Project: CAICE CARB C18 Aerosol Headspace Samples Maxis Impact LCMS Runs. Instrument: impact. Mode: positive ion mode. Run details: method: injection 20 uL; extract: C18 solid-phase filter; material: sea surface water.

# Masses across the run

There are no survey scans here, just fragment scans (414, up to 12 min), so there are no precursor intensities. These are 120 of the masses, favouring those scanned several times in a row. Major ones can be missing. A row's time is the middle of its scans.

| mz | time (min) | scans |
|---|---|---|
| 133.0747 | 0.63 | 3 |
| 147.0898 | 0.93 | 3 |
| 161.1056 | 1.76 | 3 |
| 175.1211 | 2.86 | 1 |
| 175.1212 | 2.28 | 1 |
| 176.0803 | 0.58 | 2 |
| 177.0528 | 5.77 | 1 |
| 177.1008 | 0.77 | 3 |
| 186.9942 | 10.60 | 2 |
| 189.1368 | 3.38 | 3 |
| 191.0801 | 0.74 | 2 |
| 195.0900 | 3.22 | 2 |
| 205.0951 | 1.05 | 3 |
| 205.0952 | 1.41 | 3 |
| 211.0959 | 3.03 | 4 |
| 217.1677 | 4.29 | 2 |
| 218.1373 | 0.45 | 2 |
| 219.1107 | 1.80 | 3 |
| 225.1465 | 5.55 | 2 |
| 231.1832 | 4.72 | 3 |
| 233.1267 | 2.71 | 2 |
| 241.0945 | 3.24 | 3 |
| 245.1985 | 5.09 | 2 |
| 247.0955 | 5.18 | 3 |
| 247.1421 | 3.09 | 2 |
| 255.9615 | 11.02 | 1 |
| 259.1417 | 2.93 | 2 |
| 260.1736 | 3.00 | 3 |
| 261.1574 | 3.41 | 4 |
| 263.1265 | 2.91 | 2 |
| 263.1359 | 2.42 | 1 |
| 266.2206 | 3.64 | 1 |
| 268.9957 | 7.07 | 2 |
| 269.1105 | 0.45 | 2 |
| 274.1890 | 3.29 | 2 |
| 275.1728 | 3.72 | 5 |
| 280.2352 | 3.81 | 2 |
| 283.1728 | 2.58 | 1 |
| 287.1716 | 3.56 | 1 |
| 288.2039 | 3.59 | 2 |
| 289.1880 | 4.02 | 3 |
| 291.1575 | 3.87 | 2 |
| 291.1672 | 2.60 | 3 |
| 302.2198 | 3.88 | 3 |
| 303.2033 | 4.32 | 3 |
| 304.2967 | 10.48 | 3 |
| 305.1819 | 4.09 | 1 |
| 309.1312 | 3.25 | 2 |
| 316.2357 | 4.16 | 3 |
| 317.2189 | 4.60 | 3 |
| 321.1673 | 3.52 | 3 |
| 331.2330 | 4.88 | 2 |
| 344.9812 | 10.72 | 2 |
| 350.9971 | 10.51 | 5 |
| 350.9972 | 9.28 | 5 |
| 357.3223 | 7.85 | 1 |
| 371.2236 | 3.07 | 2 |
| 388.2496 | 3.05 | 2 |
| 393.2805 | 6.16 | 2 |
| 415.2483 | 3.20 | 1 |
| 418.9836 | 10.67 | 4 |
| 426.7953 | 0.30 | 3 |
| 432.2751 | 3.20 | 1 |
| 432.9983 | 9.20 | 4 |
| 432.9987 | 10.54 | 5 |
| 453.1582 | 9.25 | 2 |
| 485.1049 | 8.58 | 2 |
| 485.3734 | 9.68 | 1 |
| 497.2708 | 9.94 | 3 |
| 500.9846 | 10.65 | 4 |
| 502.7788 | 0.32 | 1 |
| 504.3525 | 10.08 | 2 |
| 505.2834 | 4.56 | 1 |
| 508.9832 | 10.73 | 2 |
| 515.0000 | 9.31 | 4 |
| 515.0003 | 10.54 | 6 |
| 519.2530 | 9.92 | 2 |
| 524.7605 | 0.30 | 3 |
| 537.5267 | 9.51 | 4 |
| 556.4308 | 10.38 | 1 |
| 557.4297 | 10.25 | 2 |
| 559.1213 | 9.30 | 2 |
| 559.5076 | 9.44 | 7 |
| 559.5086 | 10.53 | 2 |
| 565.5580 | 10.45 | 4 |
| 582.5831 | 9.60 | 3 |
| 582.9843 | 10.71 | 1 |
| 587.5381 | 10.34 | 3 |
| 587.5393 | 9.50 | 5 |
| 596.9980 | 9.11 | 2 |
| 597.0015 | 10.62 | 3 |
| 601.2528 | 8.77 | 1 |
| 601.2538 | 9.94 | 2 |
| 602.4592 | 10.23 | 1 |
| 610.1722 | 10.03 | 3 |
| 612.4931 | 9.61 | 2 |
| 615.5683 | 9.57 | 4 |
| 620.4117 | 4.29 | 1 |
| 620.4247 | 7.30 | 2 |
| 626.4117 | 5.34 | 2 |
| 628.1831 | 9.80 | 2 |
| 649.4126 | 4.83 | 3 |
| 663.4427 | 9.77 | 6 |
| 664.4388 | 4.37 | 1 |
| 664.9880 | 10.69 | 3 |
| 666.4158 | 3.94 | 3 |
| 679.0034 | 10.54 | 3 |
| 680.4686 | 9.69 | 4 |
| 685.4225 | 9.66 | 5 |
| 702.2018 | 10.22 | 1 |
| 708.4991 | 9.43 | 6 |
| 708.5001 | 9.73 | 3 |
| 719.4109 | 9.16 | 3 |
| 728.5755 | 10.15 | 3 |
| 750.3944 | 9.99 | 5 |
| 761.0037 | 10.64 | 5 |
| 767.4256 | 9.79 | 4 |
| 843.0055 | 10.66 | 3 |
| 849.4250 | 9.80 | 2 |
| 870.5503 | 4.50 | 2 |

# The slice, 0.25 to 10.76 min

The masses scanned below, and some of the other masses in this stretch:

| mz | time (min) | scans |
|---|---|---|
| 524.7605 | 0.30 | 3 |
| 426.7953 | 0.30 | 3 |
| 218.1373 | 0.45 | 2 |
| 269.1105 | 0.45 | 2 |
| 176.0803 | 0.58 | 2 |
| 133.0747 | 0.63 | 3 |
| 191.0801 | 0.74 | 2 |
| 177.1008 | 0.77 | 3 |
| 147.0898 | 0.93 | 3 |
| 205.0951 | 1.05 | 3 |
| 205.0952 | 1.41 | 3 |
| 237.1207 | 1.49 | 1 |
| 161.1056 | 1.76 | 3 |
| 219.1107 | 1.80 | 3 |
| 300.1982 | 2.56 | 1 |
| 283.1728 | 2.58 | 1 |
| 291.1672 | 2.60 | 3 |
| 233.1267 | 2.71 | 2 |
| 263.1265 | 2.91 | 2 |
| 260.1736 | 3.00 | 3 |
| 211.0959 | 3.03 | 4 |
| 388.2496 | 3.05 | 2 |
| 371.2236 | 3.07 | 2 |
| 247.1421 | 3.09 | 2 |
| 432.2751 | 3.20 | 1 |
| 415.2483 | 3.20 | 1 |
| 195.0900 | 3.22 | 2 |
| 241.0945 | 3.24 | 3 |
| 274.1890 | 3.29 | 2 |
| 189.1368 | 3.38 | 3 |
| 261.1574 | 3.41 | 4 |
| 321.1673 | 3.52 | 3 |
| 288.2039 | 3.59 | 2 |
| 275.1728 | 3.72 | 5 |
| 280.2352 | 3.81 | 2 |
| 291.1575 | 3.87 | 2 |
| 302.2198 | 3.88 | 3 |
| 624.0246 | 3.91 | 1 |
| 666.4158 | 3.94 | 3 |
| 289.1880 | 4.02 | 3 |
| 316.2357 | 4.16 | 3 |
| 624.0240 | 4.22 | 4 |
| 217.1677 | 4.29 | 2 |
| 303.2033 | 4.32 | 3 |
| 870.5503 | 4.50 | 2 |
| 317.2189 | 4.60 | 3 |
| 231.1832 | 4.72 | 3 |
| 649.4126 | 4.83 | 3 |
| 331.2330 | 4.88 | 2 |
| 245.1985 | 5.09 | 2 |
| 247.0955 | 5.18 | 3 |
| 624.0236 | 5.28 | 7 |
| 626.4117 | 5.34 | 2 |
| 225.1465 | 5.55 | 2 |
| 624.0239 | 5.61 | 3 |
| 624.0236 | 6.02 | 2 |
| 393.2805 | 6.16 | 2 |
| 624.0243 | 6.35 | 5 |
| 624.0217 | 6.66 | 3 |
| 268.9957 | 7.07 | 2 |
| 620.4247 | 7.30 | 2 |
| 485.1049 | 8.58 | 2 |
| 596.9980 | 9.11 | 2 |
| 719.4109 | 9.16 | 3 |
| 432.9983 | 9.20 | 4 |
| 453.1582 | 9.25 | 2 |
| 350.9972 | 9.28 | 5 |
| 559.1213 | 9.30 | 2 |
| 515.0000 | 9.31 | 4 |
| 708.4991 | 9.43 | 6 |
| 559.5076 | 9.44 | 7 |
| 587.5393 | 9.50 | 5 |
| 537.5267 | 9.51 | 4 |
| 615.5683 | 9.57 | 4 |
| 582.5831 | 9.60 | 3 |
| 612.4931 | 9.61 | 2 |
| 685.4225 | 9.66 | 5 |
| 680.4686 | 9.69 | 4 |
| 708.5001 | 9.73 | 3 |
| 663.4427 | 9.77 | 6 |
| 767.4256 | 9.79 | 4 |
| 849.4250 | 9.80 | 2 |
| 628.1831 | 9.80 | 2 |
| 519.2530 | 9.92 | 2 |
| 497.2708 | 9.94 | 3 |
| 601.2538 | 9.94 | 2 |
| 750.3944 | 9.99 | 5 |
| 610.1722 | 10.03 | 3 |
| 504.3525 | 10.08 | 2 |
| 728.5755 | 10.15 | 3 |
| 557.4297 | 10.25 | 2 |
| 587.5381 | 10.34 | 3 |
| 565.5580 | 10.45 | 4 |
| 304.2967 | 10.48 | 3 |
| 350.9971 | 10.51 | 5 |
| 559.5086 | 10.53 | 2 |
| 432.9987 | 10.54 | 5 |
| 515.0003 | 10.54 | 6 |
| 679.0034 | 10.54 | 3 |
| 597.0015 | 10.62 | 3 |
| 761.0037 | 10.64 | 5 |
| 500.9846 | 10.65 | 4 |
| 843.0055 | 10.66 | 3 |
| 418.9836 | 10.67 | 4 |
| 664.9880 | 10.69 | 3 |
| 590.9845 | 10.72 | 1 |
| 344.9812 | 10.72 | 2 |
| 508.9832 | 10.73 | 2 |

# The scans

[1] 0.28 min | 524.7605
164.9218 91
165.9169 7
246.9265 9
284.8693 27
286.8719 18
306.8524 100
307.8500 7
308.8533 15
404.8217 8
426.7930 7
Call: Reads as inorganic or metal-containing ion. Confidence 0.80.

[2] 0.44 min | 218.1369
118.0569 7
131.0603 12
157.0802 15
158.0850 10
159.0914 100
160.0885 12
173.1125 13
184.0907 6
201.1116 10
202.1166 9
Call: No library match. No confident formula. Neutral losses: NH3 to 201.1116.

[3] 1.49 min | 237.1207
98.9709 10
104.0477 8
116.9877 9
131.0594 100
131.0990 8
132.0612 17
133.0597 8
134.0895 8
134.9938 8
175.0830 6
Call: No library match. Ranked ion formulas (unconfirmed): C12H17N2O3+ 0.18.

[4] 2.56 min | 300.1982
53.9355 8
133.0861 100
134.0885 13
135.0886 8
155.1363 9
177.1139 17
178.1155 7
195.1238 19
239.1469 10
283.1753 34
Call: C12H26O7, seen as [M+NH4]+; assigned to Hexaethylene glycol, OCCOCCOCCOCCOCCOCCO. Confidence 0.93.
Possible structures for C12H26O7 [M+NH4]+ (probability): Hexaethylene glycol, OCCOCCOCCOCCOCCOCCO (0.93) | not listed (0.07)
Peaks: 133.0861 = C6H13O3+ (*CCOCCOCCO) | 195.1238 = C8H19O5+ (*OCCOCCOCCOCCO) | 239.1469 = C10H23O6+ (*OCCOCCOCCOCCOCCO) | 283.1753 = C12H27O7+

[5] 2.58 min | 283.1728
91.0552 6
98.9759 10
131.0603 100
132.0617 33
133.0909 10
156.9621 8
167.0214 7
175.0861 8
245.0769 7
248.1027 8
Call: Appears at about the same time as scan 4, and the two masses fit one molecule, C12H26O7, as [M+NH4]+ there and [M+H]+ here. So this ion is probably C12H27O7+.

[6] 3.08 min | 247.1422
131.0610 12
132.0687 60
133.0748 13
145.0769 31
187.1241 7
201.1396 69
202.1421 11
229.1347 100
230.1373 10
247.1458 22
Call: Ion formula probably C14H19N2O2+. Confidence 0.75.
Peaks: 131.0610 = C8H7N2+ | 145.0769 = C9H9N2+ | 187.1241 = C12H15N2+ | 201.1396 = C13H17N2+ | 229.1347 = C14H17N2O+ | 247.1458 = C14H19N2O2+ precursor

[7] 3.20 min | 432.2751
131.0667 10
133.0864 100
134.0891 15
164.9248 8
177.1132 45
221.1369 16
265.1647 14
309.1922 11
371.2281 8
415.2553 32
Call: Likely Nonaethylene glycol, OCCOCCOCCOCCOCCOCCOCCOCCOCCO (C18H38O10, [M+NH4]+). Confidence 0.85.
Possible structures for C18H38O10 [M+NH4]+ (probability): Nonaethylene glycol, OCCOCCOCCOCCOCCOCCOCCOCCOCCO (0.85) | not listed (0.15)
Peaks: 133.0864 = C6H13O3+ (*CCOCCOCCO) | 177.1132 = C8H17O4+ (*CCOCCOCCOCCO) | 221.1369 = C10H21O5+ (*CCOCCOCCOCCOCCO) | 371.2281 = C16H35O9+ (*OCCOCCOCCOCCOCCOCCOCCOCCO) | 415.2553 = C18H39O10+

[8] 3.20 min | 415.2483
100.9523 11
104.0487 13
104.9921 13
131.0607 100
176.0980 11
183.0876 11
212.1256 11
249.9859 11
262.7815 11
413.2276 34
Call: Appears at about the same time as scan 7, and the two masses fit one molecule, C18H38O10, as [M+NH4]+ there and [M+H]+ here. So this ion is probably C18H39O10+.

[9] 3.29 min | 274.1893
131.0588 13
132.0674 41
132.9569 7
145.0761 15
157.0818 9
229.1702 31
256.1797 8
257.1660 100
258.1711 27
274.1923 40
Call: Ion formula probably C16H24N3O+. Confidence 0.58.
Possible structures for C16H23N3O [M+H]+ (probability): NC(=O)CCCCCCCCc1nc2ccccc2[nH]1 (in silico) (0.16) | not listed (0.84)
Peaks: 131.0588 = C8H7N2+ | 145.0761 = C9H9N2+ | 229.1702 = C15H21N2+ | 256.1797 = C16H22N3+ | 257.1660 = C16H21N2O+ | 274.1923 = C16H24N3O+ precursor

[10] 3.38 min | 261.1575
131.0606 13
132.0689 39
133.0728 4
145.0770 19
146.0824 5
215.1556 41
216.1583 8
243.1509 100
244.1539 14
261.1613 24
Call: Likely formula C15H20N2O2 ([M+H]+, ion C15H21N2O2+). Confidence 1.00.
Possible structures for C15H20N2O2 [M+H]+ (probability): O=C(O)CCCCCCCc1nc2ccccc2[nH]1 (in silico) (0.21) | not listed (0.79)
Peaks: 131.0606 = C8H7N2+ | 145.0770 = C9H9N2+ | 215.1556 = C14H19N2+ | 243.1509 = C15H19N2O+ | 261.1613 = C15H21N2O2+ precursor

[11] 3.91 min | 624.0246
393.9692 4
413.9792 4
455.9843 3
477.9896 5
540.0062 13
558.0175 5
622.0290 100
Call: Reads as inorganic or metal-containing ion. A better scan would help confirm this. Confidence 0.62.

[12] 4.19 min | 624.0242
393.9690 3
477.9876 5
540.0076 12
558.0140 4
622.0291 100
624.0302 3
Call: Reads as inorganic or metal-containing ion. A better scan would help confirm this. Confidence 0.71.

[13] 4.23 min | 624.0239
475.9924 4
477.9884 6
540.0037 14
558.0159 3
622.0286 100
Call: Reads as inorganic or metal-containing ion. A better scan would help confirm this. Confidence 0.73.

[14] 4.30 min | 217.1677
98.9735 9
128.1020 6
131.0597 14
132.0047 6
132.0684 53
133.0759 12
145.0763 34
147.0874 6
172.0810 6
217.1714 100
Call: Tentatively 2-heptyl-1H-benzimidazole, CCCCCCCc1nc2ccccc2[nH]1 (C14H20N2, [M+H]+). Confidence 0.65. Class: Benzimidazoles. A better scan would help confirm this.
Possible structures for C14H20N2 [M+H]+ (probability): 2-heptyl-1H-benzimidazole, CCCCCCCc1nc2ccccc2[nH]1 (0.65) | not listed (0.35)
Peaks: 131.0597 = C8H7N2+ | 133.0759 = C8H9N2+ | 145.0763 = C9H9N2+ | 217.1714 = C14H21N2+ precursor

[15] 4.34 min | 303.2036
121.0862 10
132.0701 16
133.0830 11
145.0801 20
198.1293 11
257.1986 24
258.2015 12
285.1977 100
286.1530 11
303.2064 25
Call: Likely formula C18H26N2O2 ([M+H]+, ion C18H27N2O2+). A better scan would help confirm this. Confidence 0.93.
Possible structures for C18H26N2O2 [M+H]+ (probability): O=C(O)CCCCCCCCCCc1nc2ccccc2[nH]1 (in silico) (0.19) | not listed (0.81)
Peaks: 198.1293 = C14H16N+ | 257.1986 = C17H25N2+ | 285.1977 = C18H25N2O+ | 303.2064 = C18H27N2O2+ precursor

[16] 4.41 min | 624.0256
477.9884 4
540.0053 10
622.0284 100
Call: Reads as inorganic or metal-containing ion. A better scan would help confirm this. Confidence 0.53.

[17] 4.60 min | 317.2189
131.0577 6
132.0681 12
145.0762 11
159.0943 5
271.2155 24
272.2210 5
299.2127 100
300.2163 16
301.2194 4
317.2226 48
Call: Ion formula probably C19H29N2O2+. Confidence 0.75.
Peaks: 145.0762 = C9H9N2+ | 271.2155 = C18H27N2+ | 299.2127 = C19H27N2O+ | 317.2226 = C19H29N2O2+ precursor

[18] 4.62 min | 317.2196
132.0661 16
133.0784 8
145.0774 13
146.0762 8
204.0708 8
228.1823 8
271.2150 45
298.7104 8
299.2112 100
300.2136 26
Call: Likely formula C19H28N2O2 ([M+H]+, ion C19H29N2O2+). A better scan would help confirm this. Confidence 0.93.
Possible structures for C19H28N2O2 [M+H]+ (probability): O=C(O)CCCCCCCCCCCc1nc2ccccc2[nH]1 (in silico) (0.19) | not listed (0.81)
Peaks: 145.0774 = C9H9N2+ | 271.2150 = C18H27N2+ | 299.2112 = C19H27N2O+

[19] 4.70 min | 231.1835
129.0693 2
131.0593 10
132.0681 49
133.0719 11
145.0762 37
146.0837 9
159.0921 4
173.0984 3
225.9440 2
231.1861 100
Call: Tentatively 2-octyl-1H-benzimidazole, CCCCCCCCc1nc2ccccc2[nH]1 (C15H22N2, [M+H]+). Confidence 0.66.
Possible structures for C15H22N2 [M+H]+ (probability): 2-octyl-1H-benzimidazole, CCCCCCCCc1nc2ccccc2[nH]1 (0.66) | not listed (0.34)
Peaks: 129.0693 = C10H9+ | 131.0593 = C8H7N2+ | 145.0762 = C9H9N2+ | 159.0921 = C10H11N2+ | 231.1861 = C15H23N2+ precursor

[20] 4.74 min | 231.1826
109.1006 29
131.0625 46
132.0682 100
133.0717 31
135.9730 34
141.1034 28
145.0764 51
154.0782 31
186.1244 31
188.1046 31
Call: The ion is C15H23N2+. A better scan would help confirm this.

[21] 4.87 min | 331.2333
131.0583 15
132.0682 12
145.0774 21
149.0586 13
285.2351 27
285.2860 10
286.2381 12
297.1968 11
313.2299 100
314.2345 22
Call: Ion formula probably C20H31N2O2+. A better scan would help confirm this. Confidence 0.83.
Peaks: 145.0774 = C9H9N2+ | 149.0586 = C9H9O2+ | 285.2351 = C19H29N2+ | 297.1968 = C19H25N2O+ | 313.2299 = C20H29N2O+

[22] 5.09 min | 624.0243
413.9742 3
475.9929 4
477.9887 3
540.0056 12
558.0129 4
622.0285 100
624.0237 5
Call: Reads as inorganic or metal-containing ion. A better scan would help confirm this. Confidence 0.61.

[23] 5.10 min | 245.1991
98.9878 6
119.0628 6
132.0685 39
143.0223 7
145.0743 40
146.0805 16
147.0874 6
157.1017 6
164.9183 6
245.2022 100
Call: Ion formula probably C16H25N2+.

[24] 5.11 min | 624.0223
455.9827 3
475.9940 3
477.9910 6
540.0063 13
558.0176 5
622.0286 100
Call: Reads as inorganic or metal-containing ion. A better scan would help confirm this. Confidence 0.69.

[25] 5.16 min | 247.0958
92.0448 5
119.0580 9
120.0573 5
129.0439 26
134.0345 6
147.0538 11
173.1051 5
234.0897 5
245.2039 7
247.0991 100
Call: Ion formula probably C15H11N4+. A better scan would help confirm this.

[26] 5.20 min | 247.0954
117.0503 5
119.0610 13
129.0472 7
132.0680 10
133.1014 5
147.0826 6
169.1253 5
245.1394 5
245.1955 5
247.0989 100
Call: Ion formula probably C15H11N4+. A better scan would help confirm this.

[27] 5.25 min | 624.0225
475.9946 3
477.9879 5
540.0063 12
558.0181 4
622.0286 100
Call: Reads as inorganic or metal-containing ion. A better scan would help confirm this. Confidence 0.68.

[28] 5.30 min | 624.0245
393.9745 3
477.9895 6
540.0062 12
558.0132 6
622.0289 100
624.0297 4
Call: Reads as inorganic or metal-containing ion. A better scan would help confirm this. Confidence 0.59.

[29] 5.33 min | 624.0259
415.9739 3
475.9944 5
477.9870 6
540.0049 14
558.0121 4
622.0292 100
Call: Reads as inorganic or metal-containing ion. A better scan would help confirm this. Confidence 0.52.

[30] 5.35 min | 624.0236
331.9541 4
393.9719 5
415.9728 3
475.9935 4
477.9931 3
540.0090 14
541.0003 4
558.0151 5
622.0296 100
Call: Reads as inorganic or metal-containing ion. A better scan would help confirm this. Confidence 0.58.

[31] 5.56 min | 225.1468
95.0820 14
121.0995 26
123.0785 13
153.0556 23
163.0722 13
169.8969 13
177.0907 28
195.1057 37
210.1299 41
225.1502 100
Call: Ion formula probably C13H21O3+. A better scan would help confirm this. Much of the strong signal is not assigned to this ion.

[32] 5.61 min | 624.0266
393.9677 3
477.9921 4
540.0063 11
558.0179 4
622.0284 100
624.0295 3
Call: Reads as inorganic or metal-containing ion. A better scan would help confirm this. Confidence 0.53.

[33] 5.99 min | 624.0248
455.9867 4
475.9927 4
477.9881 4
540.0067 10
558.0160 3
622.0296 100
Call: Reads as inorganic or metal-containing ion. A better scan would help confirm this. Confidence 0.61.

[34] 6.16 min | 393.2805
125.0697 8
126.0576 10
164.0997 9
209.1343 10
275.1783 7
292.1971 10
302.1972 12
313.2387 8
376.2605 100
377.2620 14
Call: Tentatively CC(C)(C)C(=O)Nc1cc(NC(=O)C(C)(C)C)cc(NC(=O)C(C)(C)C)c1 (C21H33N3O3, [M+NH4]+). Confidence 0.61. Class: Benzene and substituted derivatives. A better scan would help confirm this.
Possible structures for C21H33N3O3 [M+NH4]+ (probability): CC(C)(C)C(=O)Nc1cc(NC(=O)C(C)(C)C)cc(NC(=O)C(C)(C)C)c1 (0.61) | N-[3,5-bis(2-methylbutanoylamino)phenyl]-2-methylbutanamide, CCC(C)C(=O)Nc1cc(NC(=O)C(C)CC)cc(NC(=O)C(C)CC)c1 (0.04) | not listed (0.35)
Peaks: 125.0697 = C6H9N2O+ | 209.1343 = C16H17+ | 275.1783 = C16H23N2O2+ | 313.2387 = C19H29N4+ | 376.2605 = C21H34N3O3+

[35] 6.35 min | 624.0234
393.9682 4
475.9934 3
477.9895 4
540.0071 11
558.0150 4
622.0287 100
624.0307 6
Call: Reads as inorganic or metal-containing ion. A better scan would help confirm this. Confidence 0.64.

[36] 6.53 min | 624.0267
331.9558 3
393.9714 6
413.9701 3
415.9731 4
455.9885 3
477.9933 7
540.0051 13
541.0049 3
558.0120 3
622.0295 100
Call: Reads as inorganic or metal-containing ion. A better scan would help confirm this. Confidence 0.51.

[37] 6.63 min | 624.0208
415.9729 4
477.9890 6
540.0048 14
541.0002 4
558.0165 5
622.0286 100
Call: Reads as inorganic or metal-containing ion. A better scan would help confirm this. Confidence 0.73.

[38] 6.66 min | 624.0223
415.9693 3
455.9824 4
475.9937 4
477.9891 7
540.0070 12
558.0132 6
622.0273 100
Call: Reads as inorganic or metal-containing ion. A better scan would help confirm this. Confidence 0.57.

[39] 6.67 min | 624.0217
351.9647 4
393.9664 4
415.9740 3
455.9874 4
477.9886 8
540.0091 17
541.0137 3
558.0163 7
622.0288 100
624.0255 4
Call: Reads as inorganic or metal-containing ion. A better scan would help confirm this. Confidence 0.62.

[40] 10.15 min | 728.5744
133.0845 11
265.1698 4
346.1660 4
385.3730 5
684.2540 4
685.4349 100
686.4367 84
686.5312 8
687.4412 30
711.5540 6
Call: Ion formula probably C38H82NO11+. Much of the strong signal is not assigned to this ion.

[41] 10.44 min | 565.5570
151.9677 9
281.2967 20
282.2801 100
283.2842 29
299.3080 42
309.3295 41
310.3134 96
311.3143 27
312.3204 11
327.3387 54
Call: [M+H]+ of C36H72N2O2; a weak lead is N-[2-(hexadecanoylamino)ethyl]octadecanamide, CCCCCCCCCCCCCCCCCC(=O)NCCNC(=O)CCCCCCCCCCCCCCC or something close to it. A better scan would help confirm this. Confidence 0.69.
Peaks: 281.2967 = C18H37N2+ | 282.2801 = C18H36NO+ | 299.3080 = C18H39N2O+ | 309.3295 = C20H41N2+ | 310.3134 = C20H40NO+ | 327.3387 = C20H43N2O+

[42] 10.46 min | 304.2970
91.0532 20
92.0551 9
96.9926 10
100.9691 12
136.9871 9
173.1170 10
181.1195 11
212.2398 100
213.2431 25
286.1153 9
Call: Ion formula probably C21H38N+. Confidence 0.90.
Peaks: 91.0532 = C7H7+ | 212.2398 = C14H30N+

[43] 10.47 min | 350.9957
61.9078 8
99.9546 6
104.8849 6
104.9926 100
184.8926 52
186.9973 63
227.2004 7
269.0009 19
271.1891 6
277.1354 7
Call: Reads as salt cluster ion (C8H12O8Na5+). A better scan would help confirm this. Confidence 0.65.

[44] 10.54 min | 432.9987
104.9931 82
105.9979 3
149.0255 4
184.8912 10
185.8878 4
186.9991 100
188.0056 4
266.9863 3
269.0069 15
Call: Reads as salt cluster ion (C10H15O10Na6+). A better scan would help confirm this. Confidence 0.74.

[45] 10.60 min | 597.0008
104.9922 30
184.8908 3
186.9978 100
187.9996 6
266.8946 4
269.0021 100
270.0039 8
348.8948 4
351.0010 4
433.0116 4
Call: Reads as salt cluster ion (C14H21O14Na8+). A better scan would help confirm this. Confidence 0.83.

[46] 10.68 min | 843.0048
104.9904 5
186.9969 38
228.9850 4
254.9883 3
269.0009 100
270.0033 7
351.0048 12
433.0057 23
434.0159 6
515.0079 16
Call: Reads as salt cluster ion (C20H30O20Na11+). A better scan would help confirm this. Confidence 0.77.

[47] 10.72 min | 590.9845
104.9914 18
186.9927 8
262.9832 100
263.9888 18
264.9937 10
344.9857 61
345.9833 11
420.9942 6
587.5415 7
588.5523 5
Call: Reads as inorganic or metal-containing ion. Confidence 0.80.

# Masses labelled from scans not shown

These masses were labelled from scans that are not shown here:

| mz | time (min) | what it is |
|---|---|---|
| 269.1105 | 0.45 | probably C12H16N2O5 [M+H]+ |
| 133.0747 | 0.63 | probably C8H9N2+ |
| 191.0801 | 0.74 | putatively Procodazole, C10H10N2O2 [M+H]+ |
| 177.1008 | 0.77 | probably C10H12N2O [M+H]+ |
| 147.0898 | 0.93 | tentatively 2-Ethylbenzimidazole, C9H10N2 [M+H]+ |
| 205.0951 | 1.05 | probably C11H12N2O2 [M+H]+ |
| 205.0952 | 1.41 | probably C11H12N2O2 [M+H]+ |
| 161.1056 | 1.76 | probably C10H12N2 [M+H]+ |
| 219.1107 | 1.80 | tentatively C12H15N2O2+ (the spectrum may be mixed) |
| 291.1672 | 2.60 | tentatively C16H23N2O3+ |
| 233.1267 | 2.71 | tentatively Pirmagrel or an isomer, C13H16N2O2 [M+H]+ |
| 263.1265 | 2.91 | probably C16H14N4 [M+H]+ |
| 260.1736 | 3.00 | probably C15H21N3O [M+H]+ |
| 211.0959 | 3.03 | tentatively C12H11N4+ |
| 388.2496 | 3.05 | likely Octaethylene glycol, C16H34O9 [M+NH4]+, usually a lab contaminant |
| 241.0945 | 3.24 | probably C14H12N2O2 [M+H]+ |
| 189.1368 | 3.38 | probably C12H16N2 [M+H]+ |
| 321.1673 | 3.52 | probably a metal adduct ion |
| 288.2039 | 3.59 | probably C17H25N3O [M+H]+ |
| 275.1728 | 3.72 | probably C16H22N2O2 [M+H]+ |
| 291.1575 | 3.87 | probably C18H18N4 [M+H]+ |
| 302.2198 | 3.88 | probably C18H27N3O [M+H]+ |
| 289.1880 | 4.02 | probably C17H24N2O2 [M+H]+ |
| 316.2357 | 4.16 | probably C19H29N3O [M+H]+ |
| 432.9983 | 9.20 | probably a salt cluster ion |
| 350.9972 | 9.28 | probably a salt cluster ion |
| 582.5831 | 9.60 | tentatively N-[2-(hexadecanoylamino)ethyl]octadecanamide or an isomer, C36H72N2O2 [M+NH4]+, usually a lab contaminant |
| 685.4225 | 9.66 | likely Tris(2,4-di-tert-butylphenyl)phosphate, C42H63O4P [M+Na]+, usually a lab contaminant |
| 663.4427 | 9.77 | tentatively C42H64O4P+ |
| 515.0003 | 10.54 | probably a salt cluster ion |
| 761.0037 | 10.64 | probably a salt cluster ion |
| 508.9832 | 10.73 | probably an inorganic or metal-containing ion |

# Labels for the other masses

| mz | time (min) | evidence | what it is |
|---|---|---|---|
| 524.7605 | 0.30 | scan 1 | probably an inorganic or metal-containing ion |
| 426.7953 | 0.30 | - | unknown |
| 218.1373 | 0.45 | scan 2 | unknown |
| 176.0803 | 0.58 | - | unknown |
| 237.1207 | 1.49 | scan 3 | unknown |
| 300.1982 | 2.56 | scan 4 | Hexaethylene glycol, C12H26O7 [M+NH4]+, usually a lab contaminant |
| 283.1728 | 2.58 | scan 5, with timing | probably [M+H]+ of the molecule that gives 300.1982 (Hexaethylene glycol), usually a lab contaminant |
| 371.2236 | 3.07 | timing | probably [M+H]+ of the molecule that gives 388.2496 (likely Octaethylene glycol), usually a lab contaminant |
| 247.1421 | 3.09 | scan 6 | tentatively C14H19N2O2+ |
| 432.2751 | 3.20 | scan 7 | likely Nonaethylene glycol, C18H38O10 [M+NH4]+, usually a lab contaminant |
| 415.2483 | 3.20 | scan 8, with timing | probably [M+H]+ of the molecule that gives 432.2751 (likely Nonaethylene glycol), usually a lab contaminant |
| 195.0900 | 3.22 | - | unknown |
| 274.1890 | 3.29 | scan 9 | tentatively C16H24N3O+ |
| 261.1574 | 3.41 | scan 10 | probably C15H20N2O2 [M+H]+ |
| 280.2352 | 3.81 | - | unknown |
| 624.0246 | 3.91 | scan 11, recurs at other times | probably an inorganic or metal-containing ion (perhaps background, or a peak's tail) |
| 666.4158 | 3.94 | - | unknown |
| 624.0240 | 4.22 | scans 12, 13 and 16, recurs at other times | probably an inorganic or metal-containing ion (perhaps background, or a peak's tail) |
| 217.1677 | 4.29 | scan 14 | tentatively 2-heptyl-1H-benzimidazole, C14H20N2 [M+H]+ |
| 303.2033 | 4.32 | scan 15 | probably C18H26N2O2 [M+H]+ |
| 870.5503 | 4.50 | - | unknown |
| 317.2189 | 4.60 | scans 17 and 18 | probably C19H28N2O2 [M+H]+ |
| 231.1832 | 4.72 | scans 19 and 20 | tentatively 2-octyl-1H-benzimidazole, C15H22N2 [M+H]+ |
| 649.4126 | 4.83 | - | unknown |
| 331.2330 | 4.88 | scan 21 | tentatively C20H31N2O2+ |
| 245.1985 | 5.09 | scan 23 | tentatively C16H25N2+ |
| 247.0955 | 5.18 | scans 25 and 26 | tentatively C15H11N4+ |
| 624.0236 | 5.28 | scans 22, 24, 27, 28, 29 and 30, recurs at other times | probably an inorganic or metal-containing ion (perhaps background, or a peak's tail) |
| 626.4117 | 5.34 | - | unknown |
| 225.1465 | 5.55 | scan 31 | tentatively C13H21O3+ (the spectrum may be mixed) |
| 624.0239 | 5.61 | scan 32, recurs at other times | probably an inorganic or metal-containing ion (perhaps background, or a peak's tail) |
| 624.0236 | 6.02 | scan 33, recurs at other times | probably an inorganic or metal-containing ion (perhaps background, or a peak's tail) |
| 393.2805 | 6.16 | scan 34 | tentatively CC(C)(C)C(=O)Nc1cc(NC(=O)C(C)(C)C)cc(NC(=O)C(C)(C)C)c1, C21H33N3O3 [M+NH4]+, usually a lab contaminant |
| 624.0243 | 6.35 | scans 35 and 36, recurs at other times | probably an inorganic or metal-containing ion (perhaps background, or a peak's tail) |
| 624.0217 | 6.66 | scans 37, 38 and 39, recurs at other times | probably an inorganic or metal-containing ion (perhaps background, or a peak's tail) |
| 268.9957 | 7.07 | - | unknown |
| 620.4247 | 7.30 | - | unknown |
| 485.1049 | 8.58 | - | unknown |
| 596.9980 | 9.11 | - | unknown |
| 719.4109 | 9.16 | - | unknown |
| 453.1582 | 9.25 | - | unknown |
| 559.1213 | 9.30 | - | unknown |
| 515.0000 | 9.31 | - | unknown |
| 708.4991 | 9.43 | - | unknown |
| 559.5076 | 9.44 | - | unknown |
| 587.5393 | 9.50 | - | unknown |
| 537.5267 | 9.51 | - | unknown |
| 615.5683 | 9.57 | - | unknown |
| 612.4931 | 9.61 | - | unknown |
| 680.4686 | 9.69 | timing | probably [M+NH4]+ of the molecule that gives 685.4225 (likely Tris(2,4-di-tert-butylphenyl)phosphate), usually a lab contaminant |
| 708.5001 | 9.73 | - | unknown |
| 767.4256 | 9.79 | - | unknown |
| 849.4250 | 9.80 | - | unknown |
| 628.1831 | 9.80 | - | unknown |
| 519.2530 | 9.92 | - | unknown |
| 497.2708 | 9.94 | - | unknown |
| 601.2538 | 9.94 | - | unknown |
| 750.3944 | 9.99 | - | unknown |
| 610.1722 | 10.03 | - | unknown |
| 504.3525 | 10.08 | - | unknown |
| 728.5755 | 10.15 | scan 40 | tentatively C38H82NO11+ (the spectrum may be mixed) |
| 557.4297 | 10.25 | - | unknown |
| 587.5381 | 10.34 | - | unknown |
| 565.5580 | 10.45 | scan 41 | tentatively N-[2-(hexadecanoylamino)ethyl]octadecanamide or an isomer, C36H72N2O2 [M+H]+, usually a lab contaminant |
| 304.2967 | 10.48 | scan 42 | tentatively C21H38N+ |
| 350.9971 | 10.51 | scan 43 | probably a salt cluster ion |
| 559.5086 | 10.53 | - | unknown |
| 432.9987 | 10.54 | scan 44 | probably a salt cluster ion |
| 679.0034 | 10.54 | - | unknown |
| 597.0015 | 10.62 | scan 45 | probably a salt cluster ion |
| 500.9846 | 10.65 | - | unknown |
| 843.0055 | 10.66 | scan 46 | probably a salt cluster ion |
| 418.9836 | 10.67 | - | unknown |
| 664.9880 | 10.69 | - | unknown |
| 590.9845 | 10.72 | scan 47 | probably an inorganic or metal-containing ion |
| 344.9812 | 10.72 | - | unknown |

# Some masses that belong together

- At 2.56 min, 2 masses probably come from one molecule, Hexaethylene glycol (C12H26O7), usually a lab contaminant: 300.1982 [M+NH4]+ and 283.1728 [M+H]+.
- At 3.05 min, 2 masses probably come from one molecule, likely Octaethylene glycol (C16H34O9), usually a lab contaminant: 388.2496 [M+NH4]+ and 371.2236 [M+H]+.
- At 3.20 min, 2 masses probably come from one molecule, likely Nonaethylene glycol (C18H38O10), usually a lab contaminant: 432.2751 [M+NH4]+ and 415.2483 [M+H]+.
- At 9.66 min, 2 masses probably come from one molecule, likely Tris(2,4-di-tert-butylphenyl)phosphate (C42H63O4P), usually a lab contaminant: 685.4225 [M+Na]+ and 680.4686 [M+NH4]+.